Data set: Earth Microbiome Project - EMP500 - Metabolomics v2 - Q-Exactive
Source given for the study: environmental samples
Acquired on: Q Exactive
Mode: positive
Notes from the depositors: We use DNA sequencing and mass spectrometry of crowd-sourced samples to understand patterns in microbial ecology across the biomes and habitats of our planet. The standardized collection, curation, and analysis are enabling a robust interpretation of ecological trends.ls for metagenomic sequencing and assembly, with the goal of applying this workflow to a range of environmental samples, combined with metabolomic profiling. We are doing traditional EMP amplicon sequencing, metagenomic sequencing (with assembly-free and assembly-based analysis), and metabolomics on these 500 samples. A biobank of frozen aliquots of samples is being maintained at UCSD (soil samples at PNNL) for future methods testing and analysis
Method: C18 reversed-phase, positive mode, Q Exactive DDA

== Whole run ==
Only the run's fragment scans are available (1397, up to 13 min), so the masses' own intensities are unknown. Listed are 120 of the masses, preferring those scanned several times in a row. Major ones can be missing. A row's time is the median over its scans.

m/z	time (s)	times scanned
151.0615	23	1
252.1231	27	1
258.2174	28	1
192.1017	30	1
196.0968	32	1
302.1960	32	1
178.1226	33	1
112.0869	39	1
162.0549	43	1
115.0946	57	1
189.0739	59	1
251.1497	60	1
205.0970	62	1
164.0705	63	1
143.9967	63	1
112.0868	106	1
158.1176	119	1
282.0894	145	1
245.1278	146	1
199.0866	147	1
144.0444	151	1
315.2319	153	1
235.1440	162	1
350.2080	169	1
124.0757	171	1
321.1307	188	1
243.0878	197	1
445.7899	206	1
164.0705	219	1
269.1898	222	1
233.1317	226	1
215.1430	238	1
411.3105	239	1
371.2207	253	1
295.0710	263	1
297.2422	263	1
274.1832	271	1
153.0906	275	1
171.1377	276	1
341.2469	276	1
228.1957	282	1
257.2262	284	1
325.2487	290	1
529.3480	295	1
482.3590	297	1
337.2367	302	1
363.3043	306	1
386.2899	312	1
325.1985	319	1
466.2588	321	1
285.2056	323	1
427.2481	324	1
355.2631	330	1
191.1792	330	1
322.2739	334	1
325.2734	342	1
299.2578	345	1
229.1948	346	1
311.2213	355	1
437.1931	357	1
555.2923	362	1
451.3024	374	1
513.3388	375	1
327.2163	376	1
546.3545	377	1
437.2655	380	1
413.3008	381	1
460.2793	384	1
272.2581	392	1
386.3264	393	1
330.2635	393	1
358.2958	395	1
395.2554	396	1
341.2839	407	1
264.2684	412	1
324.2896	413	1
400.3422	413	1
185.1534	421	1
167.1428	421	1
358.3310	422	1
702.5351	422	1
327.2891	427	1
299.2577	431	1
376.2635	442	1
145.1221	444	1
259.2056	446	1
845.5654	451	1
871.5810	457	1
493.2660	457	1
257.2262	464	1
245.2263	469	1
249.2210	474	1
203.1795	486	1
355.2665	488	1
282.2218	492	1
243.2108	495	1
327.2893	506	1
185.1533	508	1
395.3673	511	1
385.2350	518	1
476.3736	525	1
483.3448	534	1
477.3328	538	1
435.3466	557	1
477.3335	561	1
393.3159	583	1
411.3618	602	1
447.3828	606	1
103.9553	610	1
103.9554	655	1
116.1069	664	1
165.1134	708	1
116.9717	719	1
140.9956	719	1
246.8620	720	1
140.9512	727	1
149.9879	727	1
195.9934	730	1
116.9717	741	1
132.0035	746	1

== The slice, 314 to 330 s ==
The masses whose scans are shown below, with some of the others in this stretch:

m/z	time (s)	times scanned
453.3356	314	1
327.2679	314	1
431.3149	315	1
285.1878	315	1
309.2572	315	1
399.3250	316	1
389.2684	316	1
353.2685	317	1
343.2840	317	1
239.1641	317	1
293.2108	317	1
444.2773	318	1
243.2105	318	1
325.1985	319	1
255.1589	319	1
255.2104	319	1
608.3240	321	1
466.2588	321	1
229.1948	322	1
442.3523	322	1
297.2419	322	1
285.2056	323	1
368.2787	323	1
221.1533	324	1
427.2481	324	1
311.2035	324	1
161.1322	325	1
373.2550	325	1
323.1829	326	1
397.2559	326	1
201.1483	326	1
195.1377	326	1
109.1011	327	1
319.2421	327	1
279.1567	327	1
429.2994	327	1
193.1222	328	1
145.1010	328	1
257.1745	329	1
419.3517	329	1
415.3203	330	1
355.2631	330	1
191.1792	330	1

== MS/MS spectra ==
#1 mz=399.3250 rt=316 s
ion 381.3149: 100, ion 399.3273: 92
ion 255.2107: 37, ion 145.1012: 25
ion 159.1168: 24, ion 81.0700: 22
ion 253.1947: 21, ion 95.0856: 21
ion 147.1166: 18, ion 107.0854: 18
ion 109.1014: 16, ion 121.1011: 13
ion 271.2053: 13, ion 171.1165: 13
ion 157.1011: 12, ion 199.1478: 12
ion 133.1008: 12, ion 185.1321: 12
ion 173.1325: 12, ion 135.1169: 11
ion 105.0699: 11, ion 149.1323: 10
Ion formula C27H43O2+; adduct and structure open.
Peak assignments: 81.0700 C6H9+; 95.0856 C7H11+; 105.0699 C8H9+; 107.0854 C8H11+; 109.1014 C8H13+; 133.1008 C10H13+; 135.1169 C10H15+; 145.1012 C11H13+; 147.1166 C11H15+; 149.1323 C11H17+; 157.1011 C12H13+; 159.1168 C12H15+; 171.1165 C13H15+; 173.1325 C13H17+; 185.1321 C14H17+; 199.1478 C15H19+; 253.1947 C19H25+; 255.2107 C19H27+; 271.2053 C19H27O+; 381.3149 C27H41O+ loss of H2O; 399.3273 C27H43O2+ (precursor)

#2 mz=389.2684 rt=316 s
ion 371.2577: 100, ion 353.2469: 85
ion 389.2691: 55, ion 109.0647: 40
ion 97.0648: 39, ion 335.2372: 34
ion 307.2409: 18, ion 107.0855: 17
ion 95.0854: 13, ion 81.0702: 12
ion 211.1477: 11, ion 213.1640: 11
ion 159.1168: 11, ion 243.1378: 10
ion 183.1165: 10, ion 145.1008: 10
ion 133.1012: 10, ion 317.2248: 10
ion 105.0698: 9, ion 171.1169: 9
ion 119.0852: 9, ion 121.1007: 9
Ion formula C24H37O4+; adduct and structure open.
Peak assignments: 81.0702 C6H9+; 95.0854 C7H11+; 97.0648 C6H9O+; 105.0698 C8H9+; 107.0855 C8H11+; 109.0647 C7H9O+; 119.0852 C9H11+; 133.1012 C10H13+; 145.1008 C11H13+; 159.1168 C12H15+; 171.1169 C13H15+; 183.1165 C14H15+; 211.1477 C16H19+; 213.1640 C16H21+; 243.1378 C16H19O2+; 307.2409 C23H31+; 335.2372 C24H31O+ loss of 3 H2O; 353.2469 C24H33O2+ loss of 2 H2O; 371.2577 C24H35O3+ loss of H2O; 389.2691 C24H37O4+ (precursor)

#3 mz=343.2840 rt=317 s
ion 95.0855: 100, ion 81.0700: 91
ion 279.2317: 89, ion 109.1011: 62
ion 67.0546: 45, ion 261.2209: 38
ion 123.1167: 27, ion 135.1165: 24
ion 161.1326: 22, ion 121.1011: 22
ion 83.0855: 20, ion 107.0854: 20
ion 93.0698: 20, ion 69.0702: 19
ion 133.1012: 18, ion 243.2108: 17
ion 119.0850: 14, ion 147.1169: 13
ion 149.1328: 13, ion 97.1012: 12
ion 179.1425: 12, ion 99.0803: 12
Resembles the [M+H]+ spectrum of FA 18:1;O2 (m/z 315.2530); the precursor differs by +C2H4. Ion C20H39O4+, neutral C20H38O4. The formula is firmer than the structure.
Peak assignments: 67.0546 C5H7+; 69.0702 C5H9+; 81.0700 C6H9+; 83.0855 C6H11+; 93.0698 C7H9+; 95.0855 C7H11+; 97.1012 C7H13+; 99.0803 C6H11O+; 107.0854 C8H11+; 109.1011 C8H13+; 119.0850 C9H11+; 123.1167 C9H15+; 133.1012 C10H13+; 135.1165 C10H15+; 147.1169 C11H15+; 149.1328 C11H17+; 261.2209 C18H29O+; 279.2317 C18H31O2+

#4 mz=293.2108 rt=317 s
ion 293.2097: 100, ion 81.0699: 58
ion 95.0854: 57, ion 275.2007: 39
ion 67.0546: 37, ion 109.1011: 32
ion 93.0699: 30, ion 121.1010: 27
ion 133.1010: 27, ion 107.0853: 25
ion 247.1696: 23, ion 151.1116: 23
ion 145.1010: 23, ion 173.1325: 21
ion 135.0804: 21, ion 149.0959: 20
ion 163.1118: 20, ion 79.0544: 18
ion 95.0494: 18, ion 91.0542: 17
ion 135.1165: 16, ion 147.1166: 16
Ion formula C18H29O3+; adduct and structure open.
Peak assignments: 67.0546 C5H7+; 79.0544 C6H7+; 81.0699 C6H9+; 91.0542 C7H7+; 93.0699 C7H9+; 95.0494 C6H7O+; 95.0854 C7H11+; 107.0853 C8H11+; 109.1011 C8H13+; 133.1010 C10H13+; 135.0804 C9H11O+; 135.1165 C10H15+; 145.1010 C11H13+; 147.1166 C11H15+; 149.0959 C10H13O+; 151.1116 C10H15O+; 163.1118 C11H15O+; 173.1325 C13H17+; 247.1696 C16H23O2+ loss of C2H6O; 275.2007 C18H27O2+ loss of H2O; 293.2097 C18H29O3+ (precursor)

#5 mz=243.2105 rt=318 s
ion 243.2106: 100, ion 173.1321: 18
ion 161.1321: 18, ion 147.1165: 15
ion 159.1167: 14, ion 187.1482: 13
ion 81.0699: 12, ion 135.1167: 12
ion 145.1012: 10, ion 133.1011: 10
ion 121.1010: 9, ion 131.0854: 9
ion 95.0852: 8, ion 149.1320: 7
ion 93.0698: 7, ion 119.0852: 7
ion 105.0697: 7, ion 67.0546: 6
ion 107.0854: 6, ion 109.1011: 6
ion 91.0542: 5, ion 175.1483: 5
Ion formula C18H27+; adduct and structure open.
Peak assignments: 67.0546 C5H7+; 81.0699 C6H9+; 91.0542 C7H7+; 93.0698 C7H9+; 95.0852 C7H11+; 105.0697 C8H9+; 107.0854 C8H11+; 109.1011 C8H13+; 119.0852 C9H11+; 131.0854 C10H11+; 133.1011 C10H13+; 135.1167 C10H15+; 145.1012 C11H13+ loss of C7H14; 147.1165 C11H15+ loss of C7H12; 149.1320 C11H17+ loss of C7H10; 159.1167 C12H15+ loss of C6H12; 161.1321 C12H17+ loss of C6H10; 173.1321 C13H17+ loss of C5H10; 175.1483 C13H19+ loss of C5H8; 187.1482 C14H19+ loss of C4H8; 243.2106 C18H27+ (precursor)

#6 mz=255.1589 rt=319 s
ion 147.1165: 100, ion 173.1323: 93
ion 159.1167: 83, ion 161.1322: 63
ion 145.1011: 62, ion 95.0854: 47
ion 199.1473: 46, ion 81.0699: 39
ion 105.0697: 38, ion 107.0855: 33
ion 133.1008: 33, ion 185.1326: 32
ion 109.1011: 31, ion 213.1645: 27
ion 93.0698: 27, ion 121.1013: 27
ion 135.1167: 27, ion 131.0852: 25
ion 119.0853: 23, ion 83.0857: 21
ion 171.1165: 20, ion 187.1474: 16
Tentative composition C14H23O4+.
Peak assignments: 81.0699 C6H9+; 83.0857 C6H11+; 93.0698 C7H9+; 95.0854 C7H11+; 105.0697 C8H9+; 107.0855 C8H11+; 109.1011 C8H13+; 119.0853 C9H11+; 131.0852 C10H11+; 133.1008 C10H13+; 135.1167 C10H15+; 145.1011 C11H13+; 147.1165 C11H15+; 159.1167 C12H15+; 161.1322 C12H17+ loss of C2H6O4; 171.1165 C13H15+; 173.1323 C13H17+

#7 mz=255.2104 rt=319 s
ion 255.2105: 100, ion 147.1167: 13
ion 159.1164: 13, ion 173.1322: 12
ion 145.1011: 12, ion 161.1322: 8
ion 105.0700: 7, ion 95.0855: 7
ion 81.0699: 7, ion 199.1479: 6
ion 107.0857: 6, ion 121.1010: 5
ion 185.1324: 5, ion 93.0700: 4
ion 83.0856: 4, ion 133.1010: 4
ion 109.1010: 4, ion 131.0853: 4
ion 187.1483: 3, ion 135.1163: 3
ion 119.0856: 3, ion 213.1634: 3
Ion formula C19H27+; adduct and structure open. Likely class: Steroids and steroid derivatives. May be an in-source fragment.
Peak assignments: 81.0699 C6H9+; 83.0856 C6H11+; 93.0700 C7H9+; 95.0855 C7H11+; 105.0700 C8H9+; 107.0857 C8H11+; 109.1010 C8H13+; 119.0856 C9H11+; 131.0853 C10H11+; 133.1010 C10H13+; 135.1163 C10H15+; 145.1011 C11H13+; 147.1167 C11H15+; 159.1164 C12H15+ loss of C7H12; 161.1322 C12H17+ loss of C7H10; 173.1322 C13H17+ loss of C6H10; 185.1324 C14H17+ loss of C5H10; 187.1483 C14H19+ loss of C5H8; 199.1479 C15H19+ loss of C4H8; 213.1634 C16H21+ loss of C3H6; 255.2105 C19H27+ (precursor)

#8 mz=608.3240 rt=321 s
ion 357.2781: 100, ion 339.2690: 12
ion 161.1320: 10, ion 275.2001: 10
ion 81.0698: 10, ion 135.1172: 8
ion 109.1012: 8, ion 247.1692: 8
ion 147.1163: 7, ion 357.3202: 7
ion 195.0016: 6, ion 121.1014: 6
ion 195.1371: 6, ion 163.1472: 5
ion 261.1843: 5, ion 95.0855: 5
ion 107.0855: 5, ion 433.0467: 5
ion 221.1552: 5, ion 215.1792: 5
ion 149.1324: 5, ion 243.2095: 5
By mass alone: 161.1320 C12H17+, 149.1324 C11H17+, 147.1163 C11H15+, 135.1172 C10H15+, 109.1012 C8H13+, 107.0855 C8H11+, 95.0855 C7H11+, 81.0698 C6H9+.

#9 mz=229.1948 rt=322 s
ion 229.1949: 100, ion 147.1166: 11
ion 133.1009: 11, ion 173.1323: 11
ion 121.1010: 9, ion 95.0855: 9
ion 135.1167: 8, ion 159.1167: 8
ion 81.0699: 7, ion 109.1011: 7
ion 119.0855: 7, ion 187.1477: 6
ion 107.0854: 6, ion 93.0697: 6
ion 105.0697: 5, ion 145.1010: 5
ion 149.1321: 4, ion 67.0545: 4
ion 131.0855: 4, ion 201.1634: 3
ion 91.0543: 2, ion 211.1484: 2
Ion formula C17H25+; adduct and structure open.
Peak assignments: 67.0545 C5H7+; 81.0699 C6H9+; 91.0543 C7H7+; 93.0697 C7H9+; 95.0855 C7H11+; 105.0697 C8H9+; 107.0854 C8H11+; 109.1011 C8H13+; 119.0855 C9H11+; 131.0855 C10H11+ loss of C7H14; 133.1009 C10H13+ loss of C7H12; 135.1167 C10H15+ loss of C7H10; 145.1010 C11H13+ loss of C6H12; 147.1166 C11H15+ loss of C6H10; 149.1321 C11H17+ loss of C6H8; 159.1167 C12H15+ loss of C5H10; 173.1323 C13H17+ loss of C4H8; 187.1477 C14H19+ loss of C3H6; 201.1634 C15H21+ loss of C2H4; 229.1949 C17H25+ (precursor)

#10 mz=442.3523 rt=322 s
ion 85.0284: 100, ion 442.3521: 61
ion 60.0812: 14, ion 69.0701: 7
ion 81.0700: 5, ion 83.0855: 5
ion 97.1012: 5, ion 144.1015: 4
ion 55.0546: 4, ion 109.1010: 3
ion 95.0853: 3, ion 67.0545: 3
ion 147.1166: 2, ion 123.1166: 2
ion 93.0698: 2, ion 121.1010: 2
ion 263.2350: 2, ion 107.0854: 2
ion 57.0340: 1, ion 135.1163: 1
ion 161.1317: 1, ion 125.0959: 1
Fragments are those of a acylcarnitine. Mass fits CAR 18:1;O, C25H47NO5, as [M+H]+.
Peak assignments: 60.0812 C3H10N+; 69.0701 C5H9+; 81.0700 C6H9+; 83.0855 C6H11+; 85.0284 C4H5O2+; 97.1012 C7H13+; 144.1015 C7H14NO2+; 442.3521 C25H48NO5+ (precursor)

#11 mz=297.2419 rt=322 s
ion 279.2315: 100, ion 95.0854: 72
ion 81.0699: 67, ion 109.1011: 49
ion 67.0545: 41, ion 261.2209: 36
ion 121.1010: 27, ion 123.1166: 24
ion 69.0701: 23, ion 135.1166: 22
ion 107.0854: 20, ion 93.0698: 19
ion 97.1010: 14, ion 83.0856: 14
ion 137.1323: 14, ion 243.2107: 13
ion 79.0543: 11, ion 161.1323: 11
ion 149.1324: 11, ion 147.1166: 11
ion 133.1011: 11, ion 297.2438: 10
Ion formula C18H33O3+; adduct and structure open.
Peak assignments: 67.0545 C5H7+; 69.0701 C5H9+; 79.0543 C6H7+; 81.0699 C6H9+; 83.0856 C6H11+; 93.0698 C7H9+; 95.0854 C7H11+; 97.1010 C7H13+; 107.0854 C8H11+; 109.1011 C8H13+; 123.1166 C9H15+; 133.1011 C10H13+; 135.1166 C10H15+; 137.1323 C10H17+; 147.1166 C11H15+; 149.1324 C11H17+; 161.1323 C12H17+; 243.2107 C18H27+ loss of 3 H2O; 261.2209 C18H29O+ loss of 2 H2O; 279.2315 C18H31O2+ loss of H2O; 297.2438 C18H33O3+ (precursor)

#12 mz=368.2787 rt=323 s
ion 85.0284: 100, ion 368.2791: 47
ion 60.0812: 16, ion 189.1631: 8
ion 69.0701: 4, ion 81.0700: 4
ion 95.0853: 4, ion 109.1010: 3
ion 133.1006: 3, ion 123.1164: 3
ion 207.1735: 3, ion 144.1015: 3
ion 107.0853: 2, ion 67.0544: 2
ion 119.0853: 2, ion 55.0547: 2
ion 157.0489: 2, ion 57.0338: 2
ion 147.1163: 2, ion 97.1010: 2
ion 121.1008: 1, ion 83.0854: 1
Ion formula C21H38NO4+; adduct and structure open. Likely class: Fatty Acyls.
Peak assignments: 60.0812 C3H10N+; 85.0284 C4H5O2+; 189.1631 C14H21+; 368.2791 C21H38NO4+ (precursor)

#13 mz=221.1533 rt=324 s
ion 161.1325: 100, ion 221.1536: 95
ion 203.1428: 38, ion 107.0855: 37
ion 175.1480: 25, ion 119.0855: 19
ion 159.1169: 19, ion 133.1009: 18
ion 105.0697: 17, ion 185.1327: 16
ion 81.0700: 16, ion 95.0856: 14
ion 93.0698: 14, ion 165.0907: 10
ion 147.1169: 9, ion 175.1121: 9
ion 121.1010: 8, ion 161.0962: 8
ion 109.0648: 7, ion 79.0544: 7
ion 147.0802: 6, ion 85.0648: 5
C14H21O2+; most likely C14H20O2 as [M+H]+. No structure assigned.
Peak assignments: 79.0544 C6H7+; 81.0700 C6H9+; 85.0648 C5H9O+; 93.0698 C7H9+; 95.0856 C7H11+; 105.0697 C8H9+; 107.0855 C8H11+; 109.0648 C7H9O+; 119.0855 C9H11+; 133.1009 C10H13+ loss of C4H8O2; 147.0802 C10H11O+ loss of C4H10O; 147.1169 C11H15+ loss of C3H6O2; 159.1169 C12H15+ loss of C2H6O2; 161.0962 C11H13O+ loss of C3H8O; 161.1325 C12H17+ loss of C2H4O2; 165.0907 C10H13O2+ loss of C4H8; 175.1121 C12H15O+ loss of C2H6O; 175.1480 C13H19+ loss of CH2O2; 185.1327 C14H17+ loss of 2 H2O; 203.1428 C14H19O+ loss of H2O; 221.1536 C14H21O2+ (precursor)

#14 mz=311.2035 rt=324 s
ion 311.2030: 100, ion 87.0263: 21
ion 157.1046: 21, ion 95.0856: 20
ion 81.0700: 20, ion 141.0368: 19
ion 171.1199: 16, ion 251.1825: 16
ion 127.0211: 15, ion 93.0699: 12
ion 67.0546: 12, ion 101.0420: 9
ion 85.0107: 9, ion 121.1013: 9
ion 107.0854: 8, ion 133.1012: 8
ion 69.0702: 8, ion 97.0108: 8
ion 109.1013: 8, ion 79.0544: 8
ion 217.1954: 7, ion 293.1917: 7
Formula only (level 4): ion C18H31O2S+; adduct uncertain.
Peak assignments: 67.0546 C5H7+; 69.0702 C5H9+; 79.0544 C6H7+; 81.0700 C6H9+; 85.0107 C4H5S+; 87.0263 C4H7S+; 93.0699 C7H9+; 95.0856 C7H11+; 97.0108 C5H5S+; 101.0420 C5H9S+; 107.0854 C8H11+; 109.1013 C8H13+; 127.0211 C6H7OS+; 133.1012 C10H13+; 141.0368 C7H9OS+; 157.1046 C9H17S+; 171.1199 C10H19S+; 217.1954 C16H25+ loss of C2H6O2S; 251.1825 C16H27S+ loss of C2H4O2; 311.2030 C18H31O2S+ (precursor)

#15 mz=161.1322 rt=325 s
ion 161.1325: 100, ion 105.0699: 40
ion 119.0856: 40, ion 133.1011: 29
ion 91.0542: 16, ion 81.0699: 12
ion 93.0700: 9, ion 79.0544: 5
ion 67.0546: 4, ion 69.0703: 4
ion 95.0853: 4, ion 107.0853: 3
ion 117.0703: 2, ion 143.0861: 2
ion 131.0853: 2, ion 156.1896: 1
Ion formula C12H17+; adduct and structure open.
Peak assignments: 67.0546 C5H7+ loss of C7H10; 69.0703 C5H9+ loss of C7H8; 79.0544 C6H7+ loss of C6H10; 81.0699 C6H9+ loss of C6H8; 91.0542 C7H7+ loss of C5H10; 93.0700 C7H9+ loss of C5H8; 95.0853 C7H11+ loss of C5H6; 105.0699 C8H9+ loss of C4H8; 107.0853 C8H11+ loss of C4H6; 117.0703 C9H9+ loss of C3H8; 119.0856 C9H11+ loss of C3H6; 131.0853 C10H11+ loss of C2H6; 133.1011 C10H13+ loss of C2H4; 161.1325 C12H17+ (precursor)

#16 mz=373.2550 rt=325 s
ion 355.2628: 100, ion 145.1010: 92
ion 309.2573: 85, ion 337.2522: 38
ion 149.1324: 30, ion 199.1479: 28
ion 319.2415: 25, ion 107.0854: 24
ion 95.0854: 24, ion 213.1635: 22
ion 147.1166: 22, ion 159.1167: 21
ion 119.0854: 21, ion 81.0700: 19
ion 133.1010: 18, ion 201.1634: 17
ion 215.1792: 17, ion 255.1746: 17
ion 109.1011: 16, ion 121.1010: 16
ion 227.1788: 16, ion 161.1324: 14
Tentative composition C23H34NO3+. What was isolated is the M+1 isotope of that ion.

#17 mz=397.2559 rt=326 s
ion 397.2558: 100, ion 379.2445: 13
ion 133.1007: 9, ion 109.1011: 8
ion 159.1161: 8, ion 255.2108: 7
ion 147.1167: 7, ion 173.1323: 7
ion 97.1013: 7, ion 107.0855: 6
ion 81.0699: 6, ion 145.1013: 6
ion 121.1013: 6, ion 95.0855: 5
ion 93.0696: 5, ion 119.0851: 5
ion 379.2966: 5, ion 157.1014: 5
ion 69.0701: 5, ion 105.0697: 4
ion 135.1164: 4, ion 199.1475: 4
Tentative composition C20H38NaO6+. Another ion of the same compound would help confirm this.
Peak assignments: 69.0701 C5H9+; 81.0699 C6H9+; 93.0696 C7H9+; 95.0855 C7H11+; 97.1013 C7H13+; 105.0697 C8H9+; 107.0855 C8H11+; 109.1011 C8H13+; 119.0851 C9H11+; 133.1007 C10H13+; 135.1164 C10H15+; 145.1013 C11H13+; 147.1167 C11H15+; 157.1014 C12H13+; 159.1161 C12H15+; 173.1323 C13H17+; 199.1475 C15H19+; 255.2108 C19H27+; 379.2445 C20H36NaO5+ loss of H2O; 397.2558 C20H38NaO6+ (precursor)

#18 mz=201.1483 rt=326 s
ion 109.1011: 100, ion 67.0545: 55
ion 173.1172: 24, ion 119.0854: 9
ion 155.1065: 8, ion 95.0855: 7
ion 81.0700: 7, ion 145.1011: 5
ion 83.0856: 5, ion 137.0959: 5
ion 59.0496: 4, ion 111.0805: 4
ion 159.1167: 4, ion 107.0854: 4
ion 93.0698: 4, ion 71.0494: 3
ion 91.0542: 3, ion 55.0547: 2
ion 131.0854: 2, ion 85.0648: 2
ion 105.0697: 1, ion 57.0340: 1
C11H21O3+; most likely C11H20O3 as [M+H]+. No structure assigned.
Peak assignments: 59.0496 C3H7O+; 67.0545 C5H7+; 81.0700 C6H9+; 83.0856 C6H11+; 95.0855 C7H11+; 109.1011 C8H13+ loss of C3H8O3; 119.0854 C9H11+; 137.0959 C9H13O+; 155.1065 C9H15O2+ loss of C2H6O; 173.1172 C9H17O3+ loss of C2H4
Structure candidates for C11H20O3 [M+H]+, most likely first: Ethyl 9-oxononanoate, CCOC(=O)CCCCCCCC=O 0.10; not listed 0.90

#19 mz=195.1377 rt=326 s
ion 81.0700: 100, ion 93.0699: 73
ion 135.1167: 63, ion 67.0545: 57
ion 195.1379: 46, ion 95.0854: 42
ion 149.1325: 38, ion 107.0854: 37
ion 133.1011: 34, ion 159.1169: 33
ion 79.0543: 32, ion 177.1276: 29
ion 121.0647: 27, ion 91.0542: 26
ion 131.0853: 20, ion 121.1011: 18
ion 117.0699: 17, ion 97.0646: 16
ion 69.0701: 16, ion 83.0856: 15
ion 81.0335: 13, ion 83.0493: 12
Ion formula C12H19O2+; adduct and structure open.
Peak assignments: 67.0545 C5H7+; 69.0701 C5H9+; 79.0543 C6H7+; 81.0335 C5H5O+; 81.0700 C6H9+; 83.0493 C5H7O+; 83.0856 C6H11+; 91.0542 C7H7+; 93.0699 C7H9+; 95.0854 C7H11+; 97.0646 C6H9O+ loss of C6H10O; 107.0854 C8H11+ loss of C4H8O2; 117.0699 C9H9+; 121.0647 C8H9O+ loss of C4H10O; 131.0853 C10H11+; 133.1011 C10H13+ loss of C2H6O2; 135.1167 C10H15+ loss of C2H4O2; 149.1325 C11H17+ loss of CH2O2; 159.1169 C12H15+ loss of 2 H2O; 177.1276 C12H17O+ loss of H2O; 195.1379 C12H19O2+ (precursor)

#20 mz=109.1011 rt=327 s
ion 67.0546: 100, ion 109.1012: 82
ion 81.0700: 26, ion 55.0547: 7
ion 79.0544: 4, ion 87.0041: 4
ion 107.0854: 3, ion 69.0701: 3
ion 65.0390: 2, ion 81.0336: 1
Ion formula C8H13+; adduct and structure open.
Peak assignments: 55.0547 C4H7+ loss of C4H6; 67.0546 C5H7+ loss of C3H6; 79.0544 C6H7+ loss of C2H6; 81.0700 C6H9+ loss of C2H4; 109.1012 C8H13+ (precursor)

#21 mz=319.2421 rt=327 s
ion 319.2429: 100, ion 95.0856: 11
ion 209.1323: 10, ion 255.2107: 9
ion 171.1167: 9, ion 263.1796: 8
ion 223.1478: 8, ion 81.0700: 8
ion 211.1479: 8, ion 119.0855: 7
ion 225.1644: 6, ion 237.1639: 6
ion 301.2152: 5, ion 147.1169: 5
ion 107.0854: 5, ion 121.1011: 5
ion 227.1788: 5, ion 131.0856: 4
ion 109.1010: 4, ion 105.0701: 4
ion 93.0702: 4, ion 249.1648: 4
Mass differences fit C4H8 to 263.1796. Candidate ion formulas, none certain: C24H31+ 0.77. Assuming C24H31+: peaks explained: 263.1796 C20H23+, 255.2107 C19H27+, 237.1639 C18H21+, 227.1788 C17H23+, 225.1644 C17H21+, 223.1478 C17H19+, 211.1479 C16H19+, 209.1323 C16H17+, 171.1167 C13H15+, 147.1169 C11H15+, 131.0856 C10H11+, 119.0855 C9H11+, 109.1010 C8H13+, 107.0854 C8H11+, 105.0701 C8H9+, 95.0856 C7H11+, 93.0702 C7H9+, 81.0700 C6H9+.

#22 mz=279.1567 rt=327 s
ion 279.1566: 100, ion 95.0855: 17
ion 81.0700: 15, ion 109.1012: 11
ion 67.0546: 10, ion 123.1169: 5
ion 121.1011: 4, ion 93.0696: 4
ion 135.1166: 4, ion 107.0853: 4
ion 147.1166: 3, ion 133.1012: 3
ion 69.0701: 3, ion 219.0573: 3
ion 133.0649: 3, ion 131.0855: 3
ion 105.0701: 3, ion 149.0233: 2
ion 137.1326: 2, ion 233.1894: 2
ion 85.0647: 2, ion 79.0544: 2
Tentative composition C14H24NaO4+.
Peak assignments: 67.0546 C5H7+; 69.0701 C5H9+; 79.0544 C6H7+; 81.0700 C6H9+; 85.0647 C5H9O+; 93.0696 C7H9+; 95.0855 C7H11+; 105.0701 C8H9+; 107.0853 C8H11+; 109.1012 C8H13+; 123.1169 C9H15+; 131.0855 C10H11+; 133.0649 C9H9O+; 133.1012 C10H13+; 135.1166 C10H15+; 137.1326 C10H17+; 147.1166 C11H15+; 279.1566 C14H24NaO4+ (precursor)

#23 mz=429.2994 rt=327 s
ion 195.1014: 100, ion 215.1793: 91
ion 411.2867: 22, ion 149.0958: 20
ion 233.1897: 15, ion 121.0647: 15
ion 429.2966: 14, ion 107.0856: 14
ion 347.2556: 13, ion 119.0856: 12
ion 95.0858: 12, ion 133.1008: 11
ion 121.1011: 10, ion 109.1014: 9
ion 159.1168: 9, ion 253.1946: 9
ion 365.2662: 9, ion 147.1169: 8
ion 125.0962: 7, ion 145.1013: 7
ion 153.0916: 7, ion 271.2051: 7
Ion formula C27H41O4+; adduct and structure open.
Peak assignments: 95.0858 C7H11+; 107.0856 C8H11+; 109.1014 C8H13+; 119.0856 C9H11+; 121.0647 C8H9O+; 125.0962 C8H13O+; 133.1008 C10H13+; 145.1013 C11H13+; 147.1169 C11H15+; 149.0958 C10H13O+; 153.0916 C9H13O2+; 159.1168 C12H15+; 195.1014 C11H15O3+; 215.1793 C16H23+; 233.1897 C16H25O+; 253.1946 C19H25+; 271.2051 C19H27O+; 429.2966 C27H41O4+ (precursor)

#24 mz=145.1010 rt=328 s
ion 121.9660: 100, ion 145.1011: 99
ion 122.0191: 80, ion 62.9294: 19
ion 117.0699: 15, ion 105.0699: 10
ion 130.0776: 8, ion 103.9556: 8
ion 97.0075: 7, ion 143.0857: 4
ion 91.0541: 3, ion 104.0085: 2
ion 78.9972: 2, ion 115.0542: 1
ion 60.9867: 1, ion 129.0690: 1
Ion formula C11H13+; adduct and structure open. A better scan would help confirm this. Some main peaks are unassigned, so the spectrum may be mixed.

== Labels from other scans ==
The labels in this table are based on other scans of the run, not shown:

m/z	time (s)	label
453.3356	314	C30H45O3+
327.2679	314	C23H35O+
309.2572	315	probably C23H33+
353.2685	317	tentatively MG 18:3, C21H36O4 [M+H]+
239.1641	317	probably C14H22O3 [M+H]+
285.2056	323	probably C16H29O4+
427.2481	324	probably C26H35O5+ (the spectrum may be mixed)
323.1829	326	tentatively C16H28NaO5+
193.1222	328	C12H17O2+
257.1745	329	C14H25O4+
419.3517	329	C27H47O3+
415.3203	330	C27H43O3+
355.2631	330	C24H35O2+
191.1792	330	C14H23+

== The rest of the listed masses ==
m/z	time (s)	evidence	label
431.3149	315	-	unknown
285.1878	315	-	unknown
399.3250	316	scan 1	C27H43O2+
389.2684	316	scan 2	C24H37O4+
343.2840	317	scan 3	probably C20H38O4 [M+H]+
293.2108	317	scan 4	C18H29O3+
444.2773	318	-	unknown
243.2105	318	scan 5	C18H27+
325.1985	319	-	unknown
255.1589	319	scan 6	tentatively C14H23O4+
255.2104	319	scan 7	C19H27+
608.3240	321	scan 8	unknown
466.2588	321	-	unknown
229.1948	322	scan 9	C17H25+
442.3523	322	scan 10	CAR 18:1;O, C25H47NO5 [M+H]+
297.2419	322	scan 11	C18H33O3+
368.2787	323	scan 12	C21H38NO4+
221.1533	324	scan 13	probably C14H20O2 [M+H]+
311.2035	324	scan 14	C18H31O2S+
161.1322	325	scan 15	C12H17+
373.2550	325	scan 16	perhaps an isotope peak of C23H34NO3+
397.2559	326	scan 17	tentatively C20H38NaO6+
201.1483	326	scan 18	probably C11H20O3 [M+H]+
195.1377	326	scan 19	C12H19O2+
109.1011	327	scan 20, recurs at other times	C8H13+ (perhaps background, or a peak's tail)
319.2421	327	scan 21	unknown
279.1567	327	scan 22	tentatively C14H24NaO4+
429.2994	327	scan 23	C27H41O4+
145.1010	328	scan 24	probably C11H13+ (the spectrum may be mixed)